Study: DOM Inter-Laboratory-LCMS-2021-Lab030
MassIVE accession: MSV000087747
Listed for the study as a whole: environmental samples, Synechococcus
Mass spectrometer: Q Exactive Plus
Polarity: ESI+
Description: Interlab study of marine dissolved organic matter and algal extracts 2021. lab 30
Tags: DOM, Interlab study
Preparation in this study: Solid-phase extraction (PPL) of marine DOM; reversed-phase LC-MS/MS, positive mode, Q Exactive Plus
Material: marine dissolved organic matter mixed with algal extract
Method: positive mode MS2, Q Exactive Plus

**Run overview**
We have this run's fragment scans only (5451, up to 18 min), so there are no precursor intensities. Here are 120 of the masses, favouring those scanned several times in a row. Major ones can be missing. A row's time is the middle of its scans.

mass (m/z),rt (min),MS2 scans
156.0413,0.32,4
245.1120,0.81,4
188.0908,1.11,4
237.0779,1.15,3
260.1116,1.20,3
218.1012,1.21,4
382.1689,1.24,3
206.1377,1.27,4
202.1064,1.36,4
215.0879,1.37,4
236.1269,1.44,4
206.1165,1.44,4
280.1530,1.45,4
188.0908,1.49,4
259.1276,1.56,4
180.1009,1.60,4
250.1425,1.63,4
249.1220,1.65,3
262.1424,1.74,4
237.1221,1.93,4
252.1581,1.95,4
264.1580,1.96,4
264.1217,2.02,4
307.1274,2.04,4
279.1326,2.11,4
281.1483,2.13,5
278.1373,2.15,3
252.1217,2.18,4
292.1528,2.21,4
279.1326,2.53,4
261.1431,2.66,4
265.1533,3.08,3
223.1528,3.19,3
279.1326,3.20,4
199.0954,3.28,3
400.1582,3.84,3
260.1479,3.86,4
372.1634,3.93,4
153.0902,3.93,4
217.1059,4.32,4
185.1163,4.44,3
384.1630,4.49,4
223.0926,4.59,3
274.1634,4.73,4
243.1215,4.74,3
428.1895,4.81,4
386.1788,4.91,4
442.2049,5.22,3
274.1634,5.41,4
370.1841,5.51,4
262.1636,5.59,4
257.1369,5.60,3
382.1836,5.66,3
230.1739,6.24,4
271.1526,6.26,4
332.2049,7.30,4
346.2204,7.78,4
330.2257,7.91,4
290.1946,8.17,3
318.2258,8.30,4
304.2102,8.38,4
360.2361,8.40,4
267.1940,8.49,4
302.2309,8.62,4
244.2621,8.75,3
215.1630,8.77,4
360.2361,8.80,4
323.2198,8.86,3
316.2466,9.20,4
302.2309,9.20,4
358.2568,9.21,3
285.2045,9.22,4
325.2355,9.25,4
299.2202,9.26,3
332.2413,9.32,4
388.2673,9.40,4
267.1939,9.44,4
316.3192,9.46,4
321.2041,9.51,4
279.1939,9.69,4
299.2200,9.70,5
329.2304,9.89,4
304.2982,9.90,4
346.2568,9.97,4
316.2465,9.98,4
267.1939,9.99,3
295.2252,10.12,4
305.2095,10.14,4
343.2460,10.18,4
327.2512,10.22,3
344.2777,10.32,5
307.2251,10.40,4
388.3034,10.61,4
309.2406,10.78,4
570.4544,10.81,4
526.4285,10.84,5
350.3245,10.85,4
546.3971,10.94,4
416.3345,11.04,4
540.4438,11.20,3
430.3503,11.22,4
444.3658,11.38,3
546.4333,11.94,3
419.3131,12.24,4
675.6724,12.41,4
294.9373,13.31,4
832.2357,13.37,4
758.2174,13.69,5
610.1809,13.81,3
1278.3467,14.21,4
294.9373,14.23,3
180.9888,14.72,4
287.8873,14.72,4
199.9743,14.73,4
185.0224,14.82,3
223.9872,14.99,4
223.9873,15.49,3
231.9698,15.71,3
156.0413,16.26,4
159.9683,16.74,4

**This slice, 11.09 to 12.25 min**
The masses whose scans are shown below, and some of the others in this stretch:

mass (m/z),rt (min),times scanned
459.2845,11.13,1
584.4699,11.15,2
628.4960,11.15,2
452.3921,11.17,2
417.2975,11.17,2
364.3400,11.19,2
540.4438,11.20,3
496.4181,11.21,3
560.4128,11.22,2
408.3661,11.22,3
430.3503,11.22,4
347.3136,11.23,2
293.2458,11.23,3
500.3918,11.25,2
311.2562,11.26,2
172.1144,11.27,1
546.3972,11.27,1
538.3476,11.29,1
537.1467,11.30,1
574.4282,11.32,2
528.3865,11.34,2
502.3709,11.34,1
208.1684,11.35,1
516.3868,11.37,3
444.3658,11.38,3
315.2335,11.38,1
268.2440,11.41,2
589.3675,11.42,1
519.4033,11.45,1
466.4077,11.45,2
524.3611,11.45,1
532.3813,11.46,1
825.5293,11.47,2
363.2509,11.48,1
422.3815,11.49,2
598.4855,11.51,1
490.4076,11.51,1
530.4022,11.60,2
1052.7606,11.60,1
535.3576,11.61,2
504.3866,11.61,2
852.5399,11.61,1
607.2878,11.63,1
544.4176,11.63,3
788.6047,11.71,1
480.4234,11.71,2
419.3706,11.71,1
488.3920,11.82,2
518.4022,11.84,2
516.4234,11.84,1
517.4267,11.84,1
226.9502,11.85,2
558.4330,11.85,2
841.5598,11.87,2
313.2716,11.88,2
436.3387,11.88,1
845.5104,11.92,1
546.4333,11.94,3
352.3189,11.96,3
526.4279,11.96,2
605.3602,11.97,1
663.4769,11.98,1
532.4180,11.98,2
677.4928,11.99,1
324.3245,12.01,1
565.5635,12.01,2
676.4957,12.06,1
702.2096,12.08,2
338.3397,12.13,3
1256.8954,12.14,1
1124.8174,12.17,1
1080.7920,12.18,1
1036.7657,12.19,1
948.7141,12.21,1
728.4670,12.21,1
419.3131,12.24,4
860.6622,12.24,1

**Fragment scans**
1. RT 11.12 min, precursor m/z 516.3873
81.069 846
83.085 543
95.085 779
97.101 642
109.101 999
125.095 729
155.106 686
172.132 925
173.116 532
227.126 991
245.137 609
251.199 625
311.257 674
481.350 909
Composition C28H54NO7+; not identified further. Confidence 0.95. Class: Glycerolipids. This scan alone may not settle the call.
Fragment ions:
481.350: C28H49O6+ loss of H2O + NH3
311.257: C19H35O3+
251.199: C16H27O2+
245.137: C12H21O5+
227.126: C12H19O4+
173.116: C9H17O3+
172.132: C9H18NO2+
155.106: C9H15O2+
125.095: C8H13O+
109.101: C8H13+
97.101: C7H13+
95.085: C7H11+
83.085: C6H11+
81.069: C6H9+

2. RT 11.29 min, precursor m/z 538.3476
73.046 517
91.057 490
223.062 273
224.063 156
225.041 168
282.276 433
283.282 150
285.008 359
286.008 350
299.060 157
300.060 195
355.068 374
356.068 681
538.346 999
Tentative composition C28H53KNO6+. Another ion of the same compound would help confirm this. Some main peaks are unassigned, so the spectrum may be mixed.

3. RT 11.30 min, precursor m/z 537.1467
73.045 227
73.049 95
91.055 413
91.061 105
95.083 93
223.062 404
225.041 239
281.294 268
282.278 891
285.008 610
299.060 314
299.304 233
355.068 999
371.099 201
Reads as siloxane background ion. Confidence 0.95.

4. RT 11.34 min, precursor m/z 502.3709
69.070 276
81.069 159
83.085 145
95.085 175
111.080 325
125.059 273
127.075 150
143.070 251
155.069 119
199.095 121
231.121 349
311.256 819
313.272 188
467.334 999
Tentative composition C27H52NO7+.
Fragment ions:
467.334: C27H47O6+ loss of H2O + NH3
313.272: C19H37O3+ loss of C8H15NO4
311.256: C19H35O3+ loss of C8H17NO4
231.121: C11H19O5+
199.095: C10H15O4+
155.069: C8H11O3+
143.070: C7H11O3+
127.075: C7H11O2+
125.059: C7H9O2+
111.080: C7H11O+
95.085: C7H11+
83.085: C6H11+
81.069: C6H9+
69.070: C5H9+

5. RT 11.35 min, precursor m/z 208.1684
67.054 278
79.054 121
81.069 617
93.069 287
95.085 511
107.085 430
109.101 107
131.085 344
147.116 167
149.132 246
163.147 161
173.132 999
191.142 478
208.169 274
Tentatively the lipid FA 13:3 amide (C13H21NO, [M+H]+). Confidence 0.54.
Fragment ions:
208.169: C13H22NO+ (precursor)
191.142: C13H19O+ loss of NH3
173.132: C13H17+ loss of H2O + NH3
163.147: C12H19+ loss of CH3NO
149.132: C11H17+ loss of C2H5NO
147.116: C11H15+ loss of C2H7NO
131.085: C10H11+
109.101: C8H13+ loss of C5H9NO
107.085: C8H11+ loss of C5H11NO
95.085: C7H11+ loss of C6H11NO
93.069: C7H9+ loss of C6H13NO
81.069: C6H9+ loss of C7H13NO
79.054: C6H7+ loss of C7H15NO
67.054: C5H7+ loss of C8H15NO

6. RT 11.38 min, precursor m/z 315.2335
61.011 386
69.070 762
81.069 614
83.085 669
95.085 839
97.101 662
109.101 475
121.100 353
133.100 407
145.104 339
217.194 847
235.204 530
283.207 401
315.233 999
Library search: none. Tentative formulas, best first: C18H35O2S+ 0.89. The first would be C18H34O2S as [M+H]+. If C18H35O2S+: fragment formulas: 283.207 C17H31OS+, 235.204 C16H27O+, 217.194 C16H25+, 145.104 C8H17S+, 133.100 C10H13+, 109.101 C8H13+, 97.101 C7H13+, 95.085 C7H11+, 83.085 C6H11+, 81.069 C6H9+, 69.070 C5H9+, 61.011 C2H5S+. Neutral losses: CH4O to 283.207.

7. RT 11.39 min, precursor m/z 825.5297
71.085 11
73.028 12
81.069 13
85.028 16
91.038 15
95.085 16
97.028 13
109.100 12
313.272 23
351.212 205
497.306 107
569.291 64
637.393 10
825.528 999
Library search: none. No formula scored well. By mass alone: 109.100 C8H13+, 97.028 C5H5O2+, 95.085 C7H11+, 91.038 C3H7O3+, 85.028 C4H5O2+, 81.069 C6H9+, 73.028 C3H5O2+, 71.085 C5H11+.

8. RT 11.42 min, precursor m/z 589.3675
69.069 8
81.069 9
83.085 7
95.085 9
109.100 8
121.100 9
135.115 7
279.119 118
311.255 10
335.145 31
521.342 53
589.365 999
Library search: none. Tentative formulas, best first: C32H54NaO8+ 0.52. The first would be C32H54O8 as [M+Na]+. If C32H54NaO8+: assigned product ions: 521.342 C28H50NaO7+, 335.145 C16H24NaO6+, 311.255 C19H35O3+, 279.119 C13H20NaO5+, 135.115 C10H15+, 109.100 C8H13+, 95.085 C7H11+, 83.085 C6H11+, 81.069 C6H9+, 69.069 C5H9+.

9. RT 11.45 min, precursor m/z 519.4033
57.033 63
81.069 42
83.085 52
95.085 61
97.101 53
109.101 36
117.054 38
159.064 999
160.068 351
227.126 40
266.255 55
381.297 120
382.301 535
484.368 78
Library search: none. No formula scored well. By mass alone: 159.064 C7H11O4+, 97.101 C7H13+, 95.085 C7H11+, 83.085 C6H11+, 57.033 C3H5O+.

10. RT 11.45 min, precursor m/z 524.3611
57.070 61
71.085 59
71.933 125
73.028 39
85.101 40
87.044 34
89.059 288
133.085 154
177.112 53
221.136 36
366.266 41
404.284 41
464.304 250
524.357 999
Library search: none. No formula scored well. By mass alone: 133.085 C6H13O3+, 89.059 C4H9O2+, 87.044 C4H7O2+, 85.101 C6H13+, 73.028 C3H5O2+, 71.085 C5H11+, 57.070 C4H9+.

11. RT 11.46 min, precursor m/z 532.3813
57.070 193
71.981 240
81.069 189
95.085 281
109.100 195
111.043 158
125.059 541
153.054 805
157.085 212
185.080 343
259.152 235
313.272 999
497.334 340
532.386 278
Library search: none. No formula scored well. By mass alone: 157.085 C8H13O3+, 153.054 C8H9O3+, 125.059 C7H9O2+, 111.043 C6H7O2+, 109.100 C8H13+, 95.085 C7H11+, 81.069 C6H9+, 57.070 C4H9+.

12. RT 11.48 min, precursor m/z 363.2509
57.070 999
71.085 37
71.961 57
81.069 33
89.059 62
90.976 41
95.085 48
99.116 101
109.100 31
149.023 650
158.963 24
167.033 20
[M+H]+ of C22H34O4; a weak lead is Diheptyl phthalate, CCCCCCCOC(=O)c1ccccc1C(=O)OCCCCCCC or something close to it. Confidence 0.63. Class: Benzene and substituted derivatives.
Fragment ions:
149.023: C8H5O3+
99.116: C7H15+
95.085: C7H11+
57.070: C4H9+

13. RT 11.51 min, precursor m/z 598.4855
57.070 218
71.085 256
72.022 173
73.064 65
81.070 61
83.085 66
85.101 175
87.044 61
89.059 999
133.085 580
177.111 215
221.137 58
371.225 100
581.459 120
[M+NH4]+ of C31H64O9; a weak lead is CCCCCCCCCCCCCCCOCCOCCOCCOCCOCCOCCOCCOCCO or something close to it. Confidence 0.63. Class: Organooxygen compounds.
Fragment ions:
581.459: C31H65O9+ loss of NH3
371.225: C16H35O9+
87.044: C4H7O2+
85.101: C6H13+
83.085: C6H11+
81.070: C6H9+
73.064: C4H9O+
71.085: C5H11+
57.070: C4H9+

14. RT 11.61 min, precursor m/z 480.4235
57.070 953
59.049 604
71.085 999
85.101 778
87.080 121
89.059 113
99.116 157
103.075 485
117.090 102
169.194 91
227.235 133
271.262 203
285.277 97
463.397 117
[M+NH4]+ of C26H54O6; a weak lead is CCCCCCCCCCCCCOCC(C)OCC(C)OCC(C)OCCOCCO or something close to it. Confidence 0.51. Class: Organooxygen compounds.
Fragment ions:
463.397: C26H55O6+ loss of NH3
227.235: C15H31O+
169.194: C12H25+
117.090: C6H13O2+
103.075: C5H11O2+
99.116: C7H15+
87.080: C5H11O+
85.101: C6H13+
71.085: C5H11+
59.049: C3H7O+
57.070: C4H9+
Possible structures for C26H54O6 [M+NH4]+ (probability):
CCCCCCCCCCCCCOCC(C)OCC(C)OCC(C)OCCOCCO 35%
CCCCCCCCCCCCCCOCC(C)OCC(C)OCCOCCOCCO 5%
other 60%

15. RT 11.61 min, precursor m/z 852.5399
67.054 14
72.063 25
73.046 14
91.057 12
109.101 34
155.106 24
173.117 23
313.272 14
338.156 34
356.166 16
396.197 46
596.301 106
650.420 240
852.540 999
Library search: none. No formula scored well. By mass alone: 173.117 C9H17O3+, 155.106 C9H15O2+, 109.101 C8H13+, 67.054 C5H7+.

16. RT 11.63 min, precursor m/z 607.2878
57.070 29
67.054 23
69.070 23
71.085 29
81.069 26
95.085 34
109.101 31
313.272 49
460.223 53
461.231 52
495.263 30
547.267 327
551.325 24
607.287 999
Tentative composition C36H39N4O5+. Confidence 0.57.
Fragment ions:
607.287: C36H39N4O5+ (precursor)
547.267: C34H35N4O3+ loss of C2H4O2
461.231: C30H29N4O+ loss of C6H10O4
109.101: C8H13+
95.085: C7H11+
81.069: C6H9+
71.085: C5H11+
69.070: C5H9+
67.054: C5H7+
57.070: C4H9+

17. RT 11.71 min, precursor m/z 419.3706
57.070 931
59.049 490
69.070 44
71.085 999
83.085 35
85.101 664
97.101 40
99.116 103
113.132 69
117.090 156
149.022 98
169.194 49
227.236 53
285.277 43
[M+H]+ of C24H50O5; a weak lead is CCCCCCCCCCCCOCC(C)OCC(C)OCC(C)OCC(C)O or something close to it. Confidence 0.54. Class: Organooxygen compounds.
Fragment ions:
285.277: C18H37O2+ loss of C6H14O3
227.236: C15H31O+ loss of C9H20O4
169.194: C12H25+
117.090: C6H13O2+
113.132: C8H17+
99.116: C7H15+
85.101: C6H13+
71.085: C5H11+
69.070: C5H9+
59.049: C3H7O+
57.070: C4H9+

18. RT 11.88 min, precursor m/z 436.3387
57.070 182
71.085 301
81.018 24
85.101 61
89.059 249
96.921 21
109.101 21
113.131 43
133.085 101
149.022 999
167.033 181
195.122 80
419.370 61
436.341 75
Likely formula C26H42O4 ([M+NH4]+, ion C26H46NO4+). Confidence 0.88. Class: Benzene and substituted derivatives.
Fragment ions:
436.341: C26H46NO4+ (precursor)
167.033: C8H7O4+
149.022: C8H5O3+
113.131: C8H17+
85.101: C6H13+
71.085: C5H11+
57.070: C4H9+
Possible structures for C26H42O4 [M+NH4]+ (probability):
Dinonyl phthalate, CCCCCCCCCOC(=O)c1ccccc1C(=O)OCCCCCCCCC 11%
Octyl decyl phthalate, CCCCCCCCCCOC(=O)c1ccccc1C(=O)OCCCCCCCC 5%
1-O-heptyl 2-O-undecyl benzene-1,2-dicarboxylate, CCCCCCCCCCCOC(=O)c1ccccc1C(=O)OCCCCCCC 4%
bis(2-ethylheptyl) benzene-1,2-dicarboxylate, CCCCCC(CC)COC(=O)c1ccccc1C(=O)OCC(CC)CCCCC 3%
other 77%

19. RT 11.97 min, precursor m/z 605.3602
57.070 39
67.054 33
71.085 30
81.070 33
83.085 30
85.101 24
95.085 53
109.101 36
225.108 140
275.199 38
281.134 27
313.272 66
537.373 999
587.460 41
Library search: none. Tentative formulas, best first: C36H54NaO4S+ 0.08. By mass alone: 95.085 C7H11+.

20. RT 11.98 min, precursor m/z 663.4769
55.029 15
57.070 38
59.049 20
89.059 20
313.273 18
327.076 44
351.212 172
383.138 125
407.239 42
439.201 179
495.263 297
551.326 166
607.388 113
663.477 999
Likely formula C37H68O8 ([M+Na]+, ion C37H68NaO8+).

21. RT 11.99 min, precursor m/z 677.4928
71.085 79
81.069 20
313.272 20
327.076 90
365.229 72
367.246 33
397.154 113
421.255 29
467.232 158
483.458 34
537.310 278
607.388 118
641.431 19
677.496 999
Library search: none. No formula scored well. By mass alone: 81.069 C6H9+, 71.085 C5H11+.

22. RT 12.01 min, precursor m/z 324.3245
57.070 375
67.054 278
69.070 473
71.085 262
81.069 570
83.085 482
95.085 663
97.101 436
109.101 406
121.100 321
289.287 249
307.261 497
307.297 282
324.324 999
Likely formula C21H41NO ([M+H]+, ion C21H42NO+). Confidence 0.85.
Fragment ions:
324.324: C21H42NO+ (precursor)
307.297: C21H39O+ loss of NH3
289.287: C21H37+ loss of H2O + NH3
109.101: C8H13+
97.101: C7H13+
95.085: C7H11+
83.085: C6H11+
81.069: C6H9+
71.085: C5H11+
69.070: C5H9+
67.054: C5H7+
57.070: C4H9+

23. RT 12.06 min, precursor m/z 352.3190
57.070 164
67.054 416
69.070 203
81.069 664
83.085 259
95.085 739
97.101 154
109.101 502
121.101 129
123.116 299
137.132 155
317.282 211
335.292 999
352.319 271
Tentatively the lipid FA 22:3 (C22H38O2, [M+NH4]+). Confidence 0.51.
Fragment ions:
352.319: C22H42NO2+ (precursor)
335.292: C22H39O2+ loss of NH3
317.282: C22H37O+ loss of H2O + NH3
137.132: C10H17+
123.116: C9H15+
109.101: C8H13+
97.101: C7H13+
95.085: C7H11+
83.085: C6H11+
81.069: C6H9+
69.070: C5H9+
67.054: C5H7+
57.070: C4H9+

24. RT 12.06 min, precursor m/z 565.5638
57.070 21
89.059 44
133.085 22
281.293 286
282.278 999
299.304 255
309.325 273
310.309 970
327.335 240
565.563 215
[M+H]+ of C36H72N2O2; probably N-[2-(hexadecanoylamino)ethyl]octadecanamide, CCCCCCCCCCCCCCCCCC(=O)NCCNC(=O)CCCCCCCCCCCCCCC or a near isomer. Confidence 0.73. Class: Fatty Acyls.
Fragment ions:
565.563: C36H73N2O2+ (precursor)
327.335: C20H43N2O+
310.309: C20H40NO+
309.325: C20H41N2+
299.304: C18H39N2O+
282.278: C18H36NO+
281.293: C18H37N2+

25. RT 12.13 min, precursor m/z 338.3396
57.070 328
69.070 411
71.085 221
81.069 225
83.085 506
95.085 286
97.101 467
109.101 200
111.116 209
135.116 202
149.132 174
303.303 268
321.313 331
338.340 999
Likely formula C22H43NO ([M+H]+, ion C22H44NO+). Confidence 0.96. Class: Fatty Acyls.
Fragment ions:
338.340: C22H44NO+ (precursor)
321.313: C22H41O+ loss of NH3
303.303: C22H39+ loss of H2O + NH3
149.132: C11H17+
135.116: C10H15+
111.116: C8H15+
109.101: C8H13+
97.101: C7H13+
95.085: C7H11+
83.085: C6H11+
81.069: C6H9+
71.085: C5H11+
69.070: C5H9+
57.070: C4H9+

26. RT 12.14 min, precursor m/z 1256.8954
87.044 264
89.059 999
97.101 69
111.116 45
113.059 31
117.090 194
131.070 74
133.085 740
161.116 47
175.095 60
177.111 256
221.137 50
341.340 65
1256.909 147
Likely formula C62H126O23 ([M+NH4]+, ion C62H130NO23+). Confidence 0.72.
Fragment ions:
1256.909: C62H130NO23+ (precursor)
341.340: C22H45O2+
221.137: C10H21O5+
177.111: C8H17O4+
175.095: C8H15O4+
161.116: C8H17O3+
133.085: C6H13O3+
131.070: C6H11O3+
117.090: C6H13O2+
111.116: C8H15+
97.101: C7H13+
89.059: C4H9O2+
87.044: C4H7O2+
Possible structures for C62H126O23 [M+NH4]+ (probability):
CCCCCCCCCCCCCCCCCCOCCOCCOCCOCCOCCOCCOCCOCCOCCOCCOCCOCCOCCOCCOCCOCCOCCOCCOCCOCCOCCOCCO 41%
other 59%

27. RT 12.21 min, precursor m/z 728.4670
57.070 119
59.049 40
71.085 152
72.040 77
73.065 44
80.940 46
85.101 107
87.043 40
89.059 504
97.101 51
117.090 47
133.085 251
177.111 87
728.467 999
Tentatively the lipid HexCer 31:1;O4 (C37H71NO10, [M+K]+). Another ion of the same compound would help confirm this. Confidence 0.60.
Fragment ions:
728.467: C37H71KNO10+ (precursor)
117.090: C6H13O2+
97.101: C7H13+
87.043: C4H7O2+
85.101: C6H13+
73.065: C4H9O+
71.085: C5H11+
59.049: C3H7O+
57.070: C4H9+

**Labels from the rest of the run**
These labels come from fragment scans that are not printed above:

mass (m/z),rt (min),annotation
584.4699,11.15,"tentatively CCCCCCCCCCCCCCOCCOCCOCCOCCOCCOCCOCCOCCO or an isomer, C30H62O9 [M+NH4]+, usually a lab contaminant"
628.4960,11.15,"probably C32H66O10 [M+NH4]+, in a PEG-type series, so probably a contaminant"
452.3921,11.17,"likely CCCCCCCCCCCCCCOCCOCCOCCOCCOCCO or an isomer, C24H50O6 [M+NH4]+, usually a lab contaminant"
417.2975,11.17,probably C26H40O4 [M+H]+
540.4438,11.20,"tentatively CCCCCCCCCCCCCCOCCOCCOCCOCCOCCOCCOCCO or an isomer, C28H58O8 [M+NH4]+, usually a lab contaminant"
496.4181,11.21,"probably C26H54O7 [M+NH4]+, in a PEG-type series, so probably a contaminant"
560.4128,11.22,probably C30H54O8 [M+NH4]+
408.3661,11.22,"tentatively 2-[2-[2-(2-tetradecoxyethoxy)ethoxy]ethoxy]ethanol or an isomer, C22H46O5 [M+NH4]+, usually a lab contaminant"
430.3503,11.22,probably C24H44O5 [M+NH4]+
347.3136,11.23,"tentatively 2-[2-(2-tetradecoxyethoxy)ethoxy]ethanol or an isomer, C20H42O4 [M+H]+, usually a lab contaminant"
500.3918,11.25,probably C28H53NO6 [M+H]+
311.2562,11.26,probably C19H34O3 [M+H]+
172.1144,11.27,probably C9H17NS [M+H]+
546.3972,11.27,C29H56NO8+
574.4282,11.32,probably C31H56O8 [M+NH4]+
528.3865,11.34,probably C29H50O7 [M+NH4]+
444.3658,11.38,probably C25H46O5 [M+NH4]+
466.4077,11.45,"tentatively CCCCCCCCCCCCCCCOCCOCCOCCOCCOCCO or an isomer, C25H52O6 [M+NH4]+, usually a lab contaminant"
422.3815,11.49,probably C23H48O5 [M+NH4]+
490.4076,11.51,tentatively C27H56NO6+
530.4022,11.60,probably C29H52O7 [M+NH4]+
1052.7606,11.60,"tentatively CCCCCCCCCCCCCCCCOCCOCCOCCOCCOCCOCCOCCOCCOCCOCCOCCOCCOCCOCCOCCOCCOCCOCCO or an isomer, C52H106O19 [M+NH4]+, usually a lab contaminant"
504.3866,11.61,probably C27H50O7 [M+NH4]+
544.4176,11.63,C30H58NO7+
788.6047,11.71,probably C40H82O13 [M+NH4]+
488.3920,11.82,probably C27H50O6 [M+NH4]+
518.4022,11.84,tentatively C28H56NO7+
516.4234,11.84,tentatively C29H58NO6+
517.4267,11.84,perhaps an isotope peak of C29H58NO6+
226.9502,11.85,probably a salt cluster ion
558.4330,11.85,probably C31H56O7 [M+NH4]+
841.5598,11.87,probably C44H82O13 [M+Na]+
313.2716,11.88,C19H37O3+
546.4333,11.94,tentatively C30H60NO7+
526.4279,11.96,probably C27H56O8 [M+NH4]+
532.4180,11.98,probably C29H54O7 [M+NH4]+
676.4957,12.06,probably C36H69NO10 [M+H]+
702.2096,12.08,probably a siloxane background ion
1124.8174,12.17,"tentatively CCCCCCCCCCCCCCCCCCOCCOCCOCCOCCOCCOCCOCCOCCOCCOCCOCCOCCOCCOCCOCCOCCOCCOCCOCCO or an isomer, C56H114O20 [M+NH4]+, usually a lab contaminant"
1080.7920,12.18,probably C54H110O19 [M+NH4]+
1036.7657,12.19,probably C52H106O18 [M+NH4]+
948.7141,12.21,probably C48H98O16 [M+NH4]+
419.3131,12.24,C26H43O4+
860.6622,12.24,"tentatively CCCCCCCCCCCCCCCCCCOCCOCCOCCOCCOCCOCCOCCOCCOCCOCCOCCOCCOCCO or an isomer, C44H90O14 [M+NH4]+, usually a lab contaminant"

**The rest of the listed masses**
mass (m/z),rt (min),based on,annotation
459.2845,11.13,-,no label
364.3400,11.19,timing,"probably [M+NH4]+ of the molecule that gives 347.3136 (tentatively 2-[2-(2-tetradecoxyethoxy)ethoxy]ethanol or an isomer), usually a lab contaminant"
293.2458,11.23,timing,probably [M+H-H2O]+ of the molecule that gives 311.2562 (C19H34O3)
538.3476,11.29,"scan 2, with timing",probably [M+K]+ of the molecule that gives 500.3918 (C28H53NO6)
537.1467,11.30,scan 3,probably a siloxane background ion
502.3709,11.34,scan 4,tentatively C27H52NO7+
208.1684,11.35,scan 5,"tentatively FA 13:3 amide, C13H21NO [M+H]+"
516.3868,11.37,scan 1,probably C28H54NO7+
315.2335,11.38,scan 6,no label
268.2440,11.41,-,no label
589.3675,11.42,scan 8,no label
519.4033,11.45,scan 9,no label
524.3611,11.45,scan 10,no label
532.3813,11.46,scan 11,no label
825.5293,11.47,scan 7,no label
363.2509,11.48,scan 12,"tentatively Diheptyl phthalate or an isomer, C22H34O4 [M+H]+, usually a lab contaminant"
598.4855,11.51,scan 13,"tentatively CCCCCCCCCCCCCCCOCCOCCOCCOCCOCCOCCOCCOCCO or an isomer, C31H64O9 [M+NH4]+, usually a lab contaminant"
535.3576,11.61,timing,probably [M+Na]+ of the molecule that gives 530.4022 (C29H52O7)
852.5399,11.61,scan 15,no label
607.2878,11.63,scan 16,tentatively C36H39N4O5+
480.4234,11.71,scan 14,"tentatively CCCCCCCCCCCCCOCC(C)OCC(C)OCC(C)OCCOCCO or an isomer, C26H54O6 [M+NH4]+, usually a lab contaminant"
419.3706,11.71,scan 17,"tentatively CCCCCCCCCCCCOCC(C)OCC(C)OCC(C)OCC(C)O or an isomer, C24H50O5 [M+H]+, usually a lab contaminant"
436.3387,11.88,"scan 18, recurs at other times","probably C26H42O4 [M+NH4]+ (perhaps background, or a peak's tail)"
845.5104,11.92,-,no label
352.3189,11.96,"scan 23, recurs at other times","tentatively FA 22:3, C22H38O2 [M+NH4]+ (perhaps background, or a peak's tail)"
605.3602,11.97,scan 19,no label
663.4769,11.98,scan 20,probably C37H68O8 [M+Na]+
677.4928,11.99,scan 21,no label
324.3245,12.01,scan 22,probably C21H41NO [M+H]+
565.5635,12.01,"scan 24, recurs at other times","likely N-[2-(hexadecanoylamino)ethyl]octadecanamide or an isomer, C36H72N2O2 [M+H]+, usually a lab contaminant (perhaps background, or a peak's tail)"
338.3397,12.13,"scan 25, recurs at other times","probably C22H43NO [M+H]+ (perhaps background, or a peak's tail)"
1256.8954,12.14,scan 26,probably C62H126O23 [M+NH4]+
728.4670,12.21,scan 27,"tentatively HexCer 31:1;O4, C37H71NO10 [M+K]+"

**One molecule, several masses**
- At 11.23 min, 2 masses probably come from one molecule, tentatively 2-[2-(2-tetradecoxyethoxy)ethoxy]ethanol or an isomer (C20H42O4), usually a lab contaminant: 347.3136 [M+H]+ and 364.3400 [M+NH4]+.
- At 11.25 min, 2 masses probably come from one molecule, C28H53NO6: 500.3918 [M+H]+ and 538.3476 [M+K]+.
- At 11.26 min, 2 masses probably come from one molecule, C19H34O3: 311.2562 [M+H]+ and 293.2458 [M+H-H2O]+.
- At 11.60 min, 2 masses probably come from one molecule, C29H52O7: 530.4022 [M+NH4]+ and 535.3576 [M+Na]+.